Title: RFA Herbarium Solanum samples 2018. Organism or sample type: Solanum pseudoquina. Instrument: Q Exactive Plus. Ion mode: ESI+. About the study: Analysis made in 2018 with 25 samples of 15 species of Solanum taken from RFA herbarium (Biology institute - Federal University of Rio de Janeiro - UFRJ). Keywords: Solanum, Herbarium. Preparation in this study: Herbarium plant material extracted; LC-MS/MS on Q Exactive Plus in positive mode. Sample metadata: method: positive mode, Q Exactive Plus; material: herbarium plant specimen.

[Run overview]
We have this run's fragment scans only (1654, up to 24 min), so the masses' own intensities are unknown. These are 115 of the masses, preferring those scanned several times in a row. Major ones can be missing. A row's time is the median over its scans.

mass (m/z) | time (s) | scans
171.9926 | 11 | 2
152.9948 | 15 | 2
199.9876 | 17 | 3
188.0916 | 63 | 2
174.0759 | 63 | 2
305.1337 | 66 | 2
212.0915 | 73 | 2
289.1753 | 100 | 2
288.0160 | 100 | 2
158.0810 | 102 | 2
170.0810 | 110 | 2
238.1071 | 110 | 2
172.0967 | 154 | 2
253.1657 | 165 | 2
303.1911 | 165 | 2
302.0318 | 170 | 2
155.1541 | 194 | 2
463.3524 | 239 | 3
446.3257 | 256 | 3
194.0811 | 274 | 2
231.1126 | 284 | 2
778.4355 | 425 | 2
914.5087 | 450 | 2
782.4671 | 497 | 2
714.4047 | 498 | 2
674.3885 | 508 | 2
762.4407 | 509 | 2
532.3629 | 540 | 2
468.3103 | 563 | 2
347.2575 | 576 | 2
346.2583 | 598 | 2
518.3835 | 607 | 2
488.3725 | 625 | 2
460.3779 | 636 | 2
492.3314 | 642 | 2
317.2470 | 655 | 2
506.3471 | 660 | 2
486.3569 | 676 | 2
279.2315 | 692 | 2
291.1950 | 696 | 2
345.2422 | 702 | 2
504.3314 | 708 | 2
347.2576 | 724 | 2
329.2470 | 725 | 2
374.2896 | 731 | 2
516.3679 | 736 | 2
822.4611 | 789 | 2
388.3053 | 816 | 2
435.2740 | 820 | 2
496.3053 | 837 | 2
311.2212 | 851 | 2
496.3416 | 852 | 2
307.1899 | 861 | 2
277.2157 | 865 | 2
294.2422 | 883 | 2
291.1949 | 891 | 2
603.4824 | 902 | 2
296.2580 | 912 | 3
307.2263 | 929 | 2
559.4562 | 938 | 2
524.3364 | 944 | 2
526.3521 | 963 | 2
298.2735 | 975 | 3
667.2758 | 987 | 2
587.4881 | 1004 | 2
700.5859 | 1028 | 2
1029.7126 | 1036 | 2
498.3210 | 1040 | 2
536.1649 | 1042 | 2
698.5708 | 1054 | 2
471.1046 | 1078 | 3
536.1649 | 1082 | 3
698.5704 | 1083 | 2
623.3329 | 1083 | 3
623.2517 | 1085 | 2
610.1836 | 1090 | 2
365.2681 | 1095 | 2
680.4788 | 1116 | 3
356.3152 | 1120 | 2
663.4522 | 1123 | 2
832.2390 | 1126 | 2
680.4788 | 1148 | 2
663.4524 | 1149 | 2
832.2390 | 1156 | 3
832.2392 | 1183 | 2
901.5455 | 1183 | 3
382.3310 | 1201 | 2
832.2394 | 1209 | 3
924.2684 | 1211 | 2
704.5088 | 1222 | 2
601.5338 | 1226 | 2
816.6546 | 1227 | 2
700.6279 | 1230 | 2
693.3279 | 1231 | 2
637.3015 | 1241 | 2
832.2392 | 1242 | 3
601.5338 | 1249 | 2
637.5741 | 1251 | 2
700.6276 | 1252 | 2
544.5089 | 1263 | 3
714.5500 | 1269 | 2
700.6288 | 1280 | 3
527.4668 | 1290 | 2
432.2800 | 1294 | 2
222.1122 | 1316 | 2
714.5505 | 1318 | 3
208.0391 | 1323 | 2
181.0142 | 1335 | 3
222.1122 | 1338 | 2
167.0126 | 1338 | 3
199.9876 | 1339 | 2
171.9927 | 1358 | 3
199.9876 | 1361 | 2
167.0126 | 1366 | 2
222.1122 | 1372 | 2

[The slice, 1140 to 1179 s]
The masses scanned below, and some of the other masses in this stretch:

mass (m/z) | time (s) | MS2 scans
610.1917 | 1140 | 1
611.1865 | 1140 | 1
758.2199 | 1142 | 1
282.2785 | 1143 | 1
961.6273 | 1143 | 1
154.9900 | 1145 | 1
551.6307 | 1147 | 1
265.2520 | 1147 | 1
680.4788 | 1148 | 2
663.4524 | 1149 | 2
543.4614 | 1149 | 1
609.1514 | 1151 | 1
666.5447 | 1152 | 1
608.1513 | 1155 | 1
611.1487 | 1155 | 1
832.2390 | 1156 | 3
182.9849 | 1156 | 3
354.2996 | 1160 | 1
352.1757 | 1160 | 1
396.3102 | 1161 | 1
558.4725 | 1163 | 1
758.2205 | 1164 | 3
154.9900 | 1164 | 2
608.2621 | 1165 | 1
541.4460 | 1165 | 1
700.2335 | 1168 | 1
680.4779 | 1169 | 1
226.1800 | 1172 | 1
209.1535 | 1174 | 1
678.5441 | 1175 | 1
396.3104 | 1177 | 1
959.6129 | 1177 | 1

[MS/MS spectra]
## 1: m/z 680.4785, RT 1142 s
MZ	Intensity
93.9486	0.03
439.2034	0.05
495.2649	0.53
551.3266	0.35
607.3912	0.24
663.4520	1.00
[M+NH4]+ of C42H63O4P, probably Tris(2,4-di-tert-butylphenyl)phosphate, CC(C)(C)c1ccc(OP(=O)(Oc2ccc(C(C)(C)C)cc2C(C)(C)C)Oc2ccc(C(C)(C)C)cc2C(C)(C)C)c(C(C)(C)C)c1.
Possible structures for C42H63O4P [M+NH4]+ (probability):
- Tris(2,4-di-tert-butylphenyl)phosphate, CC(C)(C)c1ccc(OP(=O)(Oc2ccc(C(C)(C)C)cc2C(C)(C)C)Oc2ccc(C(C)(C)C)cc2C(C)(C)C)c(C(C)(C)C)c1, p=0.73
- tris(3,5-ditert-butylphenyl) phosphate, CC(C)(C)c1cc(OP(=O)(Oc2cc(C(C)(C)C)cc(C(C)(C)C)c2)Oc2cc(C(C)(C)C)cc(C(C)(C)C)c2)cc(C(C)(C)C)c1, p=0.04
- none of these, p=0.23
Peaks:
- 663.4520 C42H64O4P+ (loss of NH3)
- 607.3912 C38H56O4P+ (loss of C4H11N)
- 551.3266 C34H48O4P+ (loss of C8H19N)
- 495.2649 C30H40O4P+ (loss of C12H27N)
- 439.2034 C26H32O4P+

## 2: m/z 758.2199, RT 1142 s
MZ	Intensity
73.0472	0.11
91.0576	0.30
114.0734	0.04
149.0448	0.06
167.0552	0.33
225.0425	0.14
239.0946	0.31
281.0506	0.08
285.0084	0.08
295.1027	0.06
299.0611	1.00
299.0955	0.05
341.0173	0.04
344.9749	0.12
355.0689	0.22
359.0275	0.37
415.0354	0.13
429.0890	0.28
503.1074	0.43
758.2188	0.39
Reads as siloxane background ion.

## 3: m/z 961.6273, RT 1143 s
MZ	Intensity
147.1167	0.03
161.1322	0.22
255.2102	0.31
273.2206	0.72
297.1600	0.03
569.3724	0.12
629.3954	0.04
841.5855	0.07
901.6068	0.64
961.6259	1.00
Losses from the precursor: C2H4O2 to 901.6068. Small ions: 161.1322 C12H17+.

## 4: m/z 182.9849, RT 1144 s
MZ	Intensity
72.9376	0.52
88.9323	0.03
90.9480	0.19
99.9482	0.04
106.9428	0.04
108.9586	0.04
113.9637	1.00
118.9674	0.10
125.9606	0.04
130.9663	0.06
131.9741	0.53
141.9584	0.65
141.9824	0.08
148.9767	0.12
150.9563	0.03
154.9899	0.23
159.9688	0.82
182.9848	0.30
Reads as inorganic or metal-containing ion.

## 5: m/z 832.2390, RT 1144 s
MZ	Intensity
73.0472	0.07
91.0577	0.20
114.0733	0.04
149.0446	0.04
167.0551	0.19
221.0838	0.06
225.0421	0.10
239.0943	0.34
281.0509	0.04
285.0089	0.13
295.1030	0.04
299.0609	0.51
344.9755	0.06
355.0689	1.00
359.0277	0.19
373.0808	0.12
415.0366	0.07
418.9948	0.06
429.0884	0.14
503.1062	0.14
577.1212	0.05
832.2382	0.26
Reads as siloxane background ion.

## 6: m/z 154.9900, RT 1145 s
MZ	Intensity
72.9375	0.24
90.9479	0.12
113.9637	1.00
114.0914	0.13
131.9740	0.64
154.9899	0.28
Reads as inorganic or metal-containing ion.

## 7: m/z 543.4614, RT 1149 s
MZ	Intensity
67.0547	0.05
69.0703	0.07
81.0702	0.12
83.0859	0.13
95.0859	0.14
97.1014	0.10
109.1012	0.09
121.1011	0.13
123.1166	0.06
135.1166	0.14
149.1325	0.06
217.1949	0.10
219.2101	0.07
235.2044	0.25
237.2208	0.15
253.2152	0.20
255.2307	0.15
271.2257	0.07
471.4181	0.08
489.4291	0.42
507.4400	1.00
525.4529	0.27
C32H63O6+; most likely C32H62O6 as [M+H]+. No structure assigned.
Peaks:
- 507.4400 C32H59O4+ (loss of 2 H2O)
- 489.4291 C32H57O3+ (loss of 3 H2O)
- 471.4181 C32H55O2+
- 271.2257 C16H31O3+
- 255.2307 C16H31O2+
- 253.2152 C16H29O2+
- 237.2208 C16H29O+
- 235.2044 C16H27O+
- 219.2101 C16H27+
- 217.1949 C16H25+
- 149.1325 C11H17+
- 135.1166 C10H15+
- 123.1166 C9H15+
- 121.1011 C9H13+
- 109.1012 C8H13+
- 97.1014 C7H13+
- 95.0859 C7H11+
- 83.0859 C6H11+
- 81.0702 C6H9+
- 69.0703 C5H9+
- 67.0547 C5H7+

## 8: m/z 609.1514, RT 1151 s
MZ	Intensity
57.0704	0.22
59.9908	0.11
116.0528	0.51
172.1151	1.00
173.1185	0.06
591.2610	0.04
Not annotated.

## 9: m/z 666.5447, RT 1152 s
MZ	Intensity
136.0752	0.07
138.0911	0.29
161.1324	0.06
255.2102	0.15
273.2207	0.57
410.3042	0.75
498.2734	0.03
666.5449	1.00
Ion formula probably C43H72NO4+.
Peaks:
- 666.5449 precursor
- 410.3042 C27H40NO2+
- 273.2207 C19H29O+
- 255.2102 C19H27+
- 161.1324 C12H17+
- 138.0911 C8H12NO+
- 136.0752 C8H10NO+

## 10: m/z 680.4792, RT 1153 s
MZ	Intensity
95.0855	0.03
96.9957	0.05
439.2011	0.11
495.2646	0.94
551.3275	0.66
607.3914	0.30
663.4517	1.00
[M+NH4]+ of C42H63O4P, probably Tris(2,4-di-tert-butylphenyl)phosphate, CC(C)(C)c1ccc(OP(=O)(Oc2ccc(C(C)(C)C)cc2C(C)(C)C)Oc2ccc(C(C)(C)C)cc2C(C)(C)C)c(C(C)(C)C)c1.
Possible structures for C42H63O4P [M+NH4]+ (probability):
- Tris(2,4-di-tert-butylphenyl)phosphate, CC(C)(C)c1ccc(OP(=O)(Oc2ccc(C(C)(C)C)cc2C(C)(C)C)Oc2ccc(C(C)(C)C)cc2C(C)(C)C)c(C(C)(C)C)c1, p=0.72
- tris(3,5-ditert-butylphenyl) phosphate, CC(C)(C)c1cc(OP(=O)(Oc2cc(C(C)(C)C)cc(C(C)(C)C)c2)Oc2cc(C(C)(C)C)cc(C(C)(C)C)c2)cc(C(C)(C)C)c1, p=0.04
- none of these, p=0.24
Peaks:
- 663.4517 C42H64O4P+ (loss of NH3)
- 607.3914 C38H56O4P+ (loss of C4H11N)
- 551.3275 C34H48O4P+ (loss of C8H19N)
- 495.2646 C30H40O4P+ (loss of C12H27N)

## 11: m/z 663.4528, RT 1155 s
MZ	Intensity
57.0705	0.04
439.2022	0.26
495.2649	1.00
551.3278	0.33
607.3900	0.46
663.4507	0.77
This mass peaks at the same time as that of scan 1, and the two masses fit one molecule, C42H63O4P, as [M+NH4]+ there and [M+H]+ here. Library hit: Tris(2,4-di-tert-butylphenyl)phosphate; C42H63O4P; [M+H]+; CC(C)(C)c1ccc(OP(=O)(Oc2ccc(C(C)(C)C)cc2C(C)(C)C)Oc2ccc(C(C)(C)C)cc2C(C)(C)C)c(C(C)(C)C)c1.
Peaks:
- 663.4507 precursor
- 607.3900 C38H56O4P+ (loss of C4H8)
- 551.3278 C34H48O4P+ (loss of C8H16)
- 495.2649 C30H40O4P+ (loss of C12H24)
- 439.2022 C26H32O4P+

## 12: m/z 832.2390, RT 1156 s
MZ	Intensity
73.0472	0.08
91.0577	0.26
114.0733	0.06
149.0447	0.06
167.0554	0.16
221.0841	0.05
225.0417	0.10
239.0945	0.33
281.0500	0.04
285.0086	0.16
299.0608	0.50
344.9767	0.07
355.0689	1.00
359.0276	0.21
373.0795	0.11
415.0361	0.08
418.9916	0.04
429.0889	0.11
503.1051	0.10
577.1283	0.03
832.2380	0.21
Reads as siloxane background ion.

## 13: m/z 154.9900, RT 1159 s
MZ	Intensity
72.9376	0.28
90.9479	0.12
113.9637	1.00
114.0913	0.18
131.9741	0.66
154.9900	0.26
Reads as inorganic or metal-containing ion.

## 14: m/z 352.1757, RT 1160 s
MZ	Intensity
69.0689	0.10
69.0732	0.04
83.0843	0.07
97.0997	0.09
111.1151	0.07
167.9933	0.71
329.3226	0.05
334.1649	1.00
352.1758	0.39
Losses from the precursor: H2O to 334.1649. Ranked ion formulas (unconfirmed): C19H30NOS2+, score 0.10.

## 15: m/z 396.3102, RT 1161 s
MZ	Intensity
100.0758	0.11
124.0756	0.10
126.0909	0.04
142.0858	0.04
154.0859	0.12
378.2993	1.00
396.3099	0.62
Composition C23H42NO4+; not identified further.
Peaks:
- 396.3099 precursor
- 378.2993 C23H40NO3+ (loss of H2O)
- 154.0859 C8H12NO2+
- 124.0756 C7H10NO+
- 100.0758 C5H10NO+

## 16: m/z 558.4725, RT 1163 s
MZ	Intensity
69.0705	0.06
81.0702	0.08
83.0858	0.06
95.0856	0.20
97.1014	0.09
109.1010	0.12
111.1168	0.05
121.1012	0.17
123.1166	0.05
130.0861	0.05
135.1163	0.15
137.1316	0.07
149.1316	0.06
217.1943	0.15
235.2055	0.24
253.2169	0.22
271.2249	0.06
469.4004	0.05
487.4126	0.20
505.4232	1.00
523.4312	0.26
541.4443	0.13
Composition C32H64NO6+; not identified further.
Peaks:
- 541.4443 C32H61O6+ (loss of NH3)
- 505.4232 C32H57O4+ (loss of 2 H2O + NH3)
- 487.4126 C32H55O3+
- 253.2169 C16H29O2+
- 235.2055 C16H27O+
- 217.1943 C16H25+
- 149.1316 C11H17+
- 137.1316 C10H17+
- 135.1163 C10H15+
- 123.1166 C9H15+
- 121.1012 C9H13+
- 111.1168 C8H15+
- 109.1010 C8H13+
- 97.1014 C7H13+
- 95.0856 C7H11+
- 83.0858 C6H11+
- 81.0702 C6H9+
- 69.0705 C5H9+

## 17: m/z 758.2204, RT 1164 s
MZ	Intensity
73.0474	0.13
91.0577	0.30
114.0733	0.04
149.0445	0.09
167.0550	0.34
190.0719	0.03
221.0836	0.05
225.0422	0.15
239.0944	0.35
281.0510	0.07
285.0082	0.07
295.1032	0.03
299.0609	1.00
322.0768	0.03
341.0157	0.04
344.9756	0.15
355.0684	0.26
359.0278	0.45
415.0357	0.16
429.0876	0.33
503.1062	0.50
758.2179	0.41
Reads as siloxane background ion.

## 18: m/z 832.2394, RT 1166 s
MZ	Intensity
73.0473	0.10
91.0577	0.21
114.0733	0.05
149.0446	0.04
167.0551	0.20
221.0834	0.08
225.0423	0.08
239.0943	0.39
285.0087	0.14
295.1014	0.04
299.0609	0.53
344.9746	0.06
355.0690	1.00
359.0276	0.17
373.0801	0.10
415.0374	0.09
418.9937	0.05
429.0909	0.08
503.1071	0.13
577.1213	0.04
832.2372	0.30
Reads as siloxane background ion.

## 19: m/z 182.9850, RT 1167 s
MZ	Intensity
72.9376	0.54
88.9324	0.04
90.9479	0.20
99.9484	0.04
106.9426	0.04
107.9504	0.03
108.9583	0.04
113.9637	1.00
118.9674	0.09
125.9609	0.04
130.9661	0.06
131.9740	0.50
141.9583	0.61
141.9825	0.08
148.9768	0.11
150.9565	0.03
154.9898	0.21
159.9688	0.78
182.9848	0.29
Reads as inorganic or metal-containing ion.

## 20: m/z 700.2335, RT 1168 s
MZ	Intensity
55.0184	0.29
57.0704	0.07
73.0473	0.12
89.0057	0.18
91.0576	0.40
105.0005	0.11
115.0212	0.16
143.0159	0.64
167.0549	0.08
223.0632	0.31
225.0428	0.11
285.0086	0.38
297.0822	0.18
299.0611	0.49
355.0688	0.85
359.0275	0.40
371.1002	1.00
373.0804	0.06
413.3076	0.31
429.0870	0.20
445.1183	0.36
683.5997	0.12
Reads as siloxane background ion.

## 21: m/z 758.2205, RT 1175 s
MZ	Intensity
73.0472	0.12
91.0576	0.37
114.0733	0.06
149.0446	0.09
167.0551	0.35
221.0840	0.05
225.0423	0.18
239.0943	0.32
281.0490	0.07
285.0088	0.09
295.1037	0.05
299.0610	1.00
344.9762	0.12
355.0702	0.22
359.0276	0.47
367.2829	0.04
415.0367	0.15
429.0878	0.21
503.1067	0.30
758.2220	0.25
Reads as siloxane background ion.

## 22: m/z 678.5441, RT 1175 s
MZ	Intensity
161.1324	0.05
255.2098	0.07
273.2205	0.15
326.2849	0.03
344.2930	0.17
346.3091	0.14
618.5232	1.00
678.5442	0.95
Losses from the precursor: C2H4O2 to 618.5232. Small ions: 161.1324 C12H17+.

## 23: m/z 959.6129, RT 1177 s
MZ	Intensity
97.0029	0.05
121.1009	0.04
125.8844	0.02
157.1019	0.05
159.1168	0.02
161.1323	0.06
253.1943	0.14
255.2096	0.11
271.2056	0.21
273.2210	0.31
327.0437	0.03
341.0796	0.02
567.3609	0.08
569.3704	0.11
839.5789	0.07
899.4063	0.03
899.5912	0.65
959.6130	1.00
Losses from the precursor: C2H4O2 to 899.5912. Small ions: 161.1323 C12H17+, 121.1009 C9H13+.

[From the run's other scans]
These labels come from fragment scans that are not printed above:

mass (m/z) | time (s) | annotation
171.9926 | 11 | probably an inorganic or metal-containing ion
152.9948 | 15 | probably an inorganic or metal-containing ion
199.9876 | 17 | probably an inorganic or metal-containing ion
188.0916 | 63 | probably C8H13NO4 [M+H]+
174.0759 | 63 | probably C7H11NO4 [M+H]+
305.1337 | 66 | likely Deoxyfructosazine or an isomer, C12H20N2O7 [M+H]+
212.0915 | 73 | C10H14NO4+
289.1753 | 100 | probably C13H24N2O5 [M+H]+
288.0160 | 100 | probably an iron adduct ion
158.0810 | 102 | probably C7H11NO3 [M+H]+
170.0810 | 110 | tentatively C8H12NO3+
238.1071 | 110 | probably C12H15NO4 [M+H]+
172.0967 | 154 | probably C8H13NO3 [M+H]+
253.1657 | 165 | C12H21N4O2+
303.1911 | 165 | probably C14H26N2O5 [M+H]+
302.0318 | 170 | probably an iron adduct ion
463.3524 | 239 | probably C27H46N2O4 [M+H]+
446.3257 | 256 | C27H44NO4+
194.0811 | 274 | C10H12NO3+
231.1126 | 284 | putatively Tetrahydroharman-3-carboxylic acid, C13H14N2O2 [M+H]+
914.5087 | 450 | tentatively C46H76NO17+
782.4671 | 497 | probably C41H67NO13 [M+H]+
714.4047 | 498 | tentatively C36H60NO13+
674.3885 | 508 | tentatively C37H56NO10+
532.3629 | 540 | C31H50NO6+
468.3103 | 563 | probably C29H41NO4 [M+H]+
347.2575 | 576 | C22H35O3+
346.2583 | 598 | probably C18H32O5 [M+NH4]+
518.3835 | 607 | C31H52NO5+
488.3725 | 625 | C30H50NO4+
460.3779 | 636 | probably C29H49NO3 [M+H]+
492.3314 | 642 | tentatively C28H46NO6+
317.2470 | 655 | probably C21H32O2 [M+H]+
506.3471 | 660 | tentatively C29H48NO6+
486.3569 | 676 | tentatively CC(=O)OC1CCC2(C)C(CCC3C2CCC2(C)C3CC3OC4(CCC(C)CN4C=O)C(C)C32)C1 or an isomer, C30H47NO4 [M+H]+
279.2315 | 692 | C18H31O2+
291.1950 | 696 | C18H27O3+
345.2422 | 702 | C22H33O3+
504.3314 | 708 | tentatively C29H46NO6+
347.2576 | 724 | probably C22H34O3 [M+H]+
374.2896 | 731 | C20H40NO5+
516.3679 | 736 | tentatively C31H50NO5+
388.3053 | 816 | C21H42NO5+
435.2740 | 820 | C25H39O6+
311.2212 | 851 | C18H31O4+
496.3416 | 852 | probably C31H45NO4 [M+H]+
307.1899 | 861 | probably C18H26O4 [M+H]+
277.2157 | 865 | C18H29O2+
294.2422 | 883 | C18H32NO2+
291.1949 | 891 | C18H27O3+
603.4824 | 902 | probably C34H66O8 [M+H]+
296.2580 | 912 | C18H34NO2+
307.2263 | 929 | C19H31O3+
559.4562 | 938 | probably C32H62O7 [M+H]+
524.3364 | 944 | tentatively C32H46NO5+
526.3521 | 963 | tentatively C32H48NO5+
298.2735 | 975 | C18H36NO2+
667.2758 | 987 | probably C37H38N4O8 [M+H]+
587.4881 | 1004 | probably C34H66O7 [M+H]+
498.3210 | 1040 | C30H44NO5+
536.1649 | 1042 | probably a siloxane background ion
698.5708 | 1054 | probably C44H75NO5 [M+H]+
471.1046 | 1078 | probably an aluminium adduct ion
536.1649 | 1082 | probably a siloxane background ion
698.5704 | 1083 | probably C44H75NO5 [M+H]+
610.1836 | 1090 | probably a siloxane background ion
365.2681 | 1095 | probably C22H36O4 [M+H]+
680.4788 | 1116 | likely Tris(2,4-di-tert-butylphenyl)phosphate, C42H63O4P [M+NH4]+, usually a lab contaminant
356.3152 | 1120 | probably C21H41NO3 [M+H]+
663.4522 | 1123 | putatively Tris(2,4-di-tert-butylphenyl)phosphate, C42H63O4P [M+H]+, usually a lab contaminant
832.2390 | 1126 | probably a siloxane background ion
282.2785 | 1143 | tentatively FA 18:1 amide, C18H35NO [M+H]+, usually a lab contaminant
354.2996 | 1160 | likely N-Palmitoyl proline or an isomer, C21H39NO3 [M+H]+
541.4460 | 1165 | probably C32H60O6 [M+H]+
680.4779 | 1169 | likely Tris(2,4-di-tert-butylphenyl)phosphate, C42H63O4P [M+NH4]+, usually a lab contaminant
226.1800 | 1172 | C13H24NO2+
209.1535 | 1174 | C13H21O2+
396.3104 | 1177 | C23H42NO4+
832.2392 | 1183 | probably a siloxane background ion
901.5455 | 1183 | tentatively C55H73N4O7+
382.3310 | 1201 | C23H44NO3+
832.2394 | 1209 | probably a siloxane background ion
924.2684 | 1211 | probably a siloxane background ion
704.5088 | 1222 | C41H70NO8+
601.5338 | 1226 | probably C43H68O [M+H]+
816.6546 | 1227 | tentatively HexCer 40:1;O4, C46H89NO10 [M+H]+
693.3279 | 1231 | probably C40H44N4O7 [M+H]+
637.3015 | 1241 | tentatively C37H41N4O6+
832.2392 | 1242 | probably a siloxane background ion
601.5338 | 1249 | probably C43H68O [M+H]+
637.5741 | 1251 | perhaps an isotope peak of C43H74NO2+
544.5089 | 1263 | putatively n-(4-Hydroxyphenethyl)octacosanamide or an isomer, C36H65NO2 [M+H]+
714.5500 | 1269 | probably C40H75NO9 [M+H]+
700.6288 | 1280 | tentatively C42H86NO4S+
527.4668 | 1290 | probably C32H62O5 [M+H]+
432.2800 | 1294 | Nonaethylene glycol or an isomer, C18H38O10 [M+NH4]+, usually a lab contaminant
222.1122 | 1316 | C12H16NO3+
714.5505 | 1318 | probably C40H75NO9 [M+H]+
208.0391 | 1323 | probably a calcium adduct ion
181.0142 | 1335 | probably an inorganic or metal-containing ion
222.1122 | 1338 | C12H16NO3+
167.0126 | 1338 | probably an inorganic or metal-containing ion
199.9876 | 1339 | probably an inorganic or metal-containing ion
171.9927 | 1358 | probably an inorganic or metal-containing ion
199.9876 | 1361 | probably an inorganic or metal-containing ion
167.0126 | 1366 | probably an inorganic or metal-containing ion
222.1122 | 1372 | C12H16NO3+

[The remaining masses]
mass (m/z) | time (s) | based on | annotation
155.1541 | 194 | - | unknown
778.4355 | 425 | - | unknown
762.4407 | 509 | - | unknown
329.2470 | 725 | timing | probably [M+H-H2O]+ of the molecule that gives 347.2576 (C22H34O3)
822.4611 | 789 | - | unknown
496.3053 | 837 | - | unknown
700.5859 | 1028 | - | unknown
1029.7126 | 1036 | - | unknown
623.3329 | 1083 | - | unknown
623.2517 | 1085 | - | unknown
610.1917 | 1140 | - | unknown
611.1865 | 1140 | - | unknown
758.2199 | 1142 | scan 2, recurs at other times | probably a siloxane background ion (perhaps background, or a peak's tail)
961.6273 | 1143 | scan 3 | unknown
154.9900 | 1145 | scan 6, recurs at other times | probably an inorganic or metal-containing ion (perhaps background, or a peak's tail)
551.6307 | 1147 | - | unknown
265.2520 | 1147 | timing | probably [M+H-NH3]+ of the molecule that gives 282.2785 (tentatively FA 18:1 amide), usually a lab contaminant
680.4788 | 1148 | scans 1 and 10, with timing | probably [M+NH4]+ of the molecule that gives 663.4524 (putatively Tris(2,4-di-tert-butylphenyl)phosphate), usually a lab contaminant
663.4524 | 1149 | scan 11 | putatively Tris(2,4-di-tert-butylphenyl)phosphate, C42H63O4P [M+H]+, usually a lab contaminant
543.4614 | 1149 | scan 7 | probably C32H62O6 [M+H]+
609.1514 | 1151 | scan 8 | unknown
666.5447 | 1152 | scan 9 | tentatively C43H72NO4+
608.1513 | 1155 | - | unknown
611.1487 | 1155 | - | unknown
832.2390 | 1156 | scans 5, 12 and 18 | probably a siloxane background ion
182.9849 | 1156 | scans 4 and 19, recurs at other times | probably an inorganic or metal-containing ion (perhaps background, or a peak's tail)
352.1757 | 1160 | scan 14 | unknown
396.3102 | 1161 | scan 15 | C23H42NO4+
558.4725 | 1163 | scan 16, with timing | probably [M+NH4]+ of the molecule that gives 541.4460 (C32H60O6)
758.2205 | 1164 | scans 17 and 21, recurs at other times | probably a siloxane background ion (perhaps background, or a peak's tail)
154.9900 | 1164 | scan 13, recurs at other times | probably an inorganic or metal-containing ion (perhaps background, or a peak's tail)
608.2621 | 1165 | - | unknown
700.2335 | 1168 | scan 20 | probably a siloxane background ion
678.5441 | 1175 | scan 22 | unknown
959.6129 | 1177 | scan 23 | unknown
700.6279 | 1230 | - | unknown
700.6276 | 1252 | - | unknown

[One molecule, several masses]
- At 724 s, 2 masses probably come from one molecule, C22H34O3: 347.2576 [M+H]+ and 329.2470 [M+H-H2O]+.
- At 1143 s, 2 masses probably come from one molecule, tentatively FA 18:1 amide (C18H35NO), usually a lab contaminant: 282.2785 [M+H]+ and 265.2520 [M+H-NH3]+.
- At 1149 s, 2 masses probably come from one molecule, putatively Tris(2,4-di-tert-butylphenyl)phosphate (C42H63O4P), usually a lab contaminant: 663.4524 [M+H]+ and 680.4788 [M+NH4]+.
- At 1165 s, 2 masses probably come from one molecule, C32H60O6: 541.4460 [M+H]+ and 558.4725 [M+NH4]+.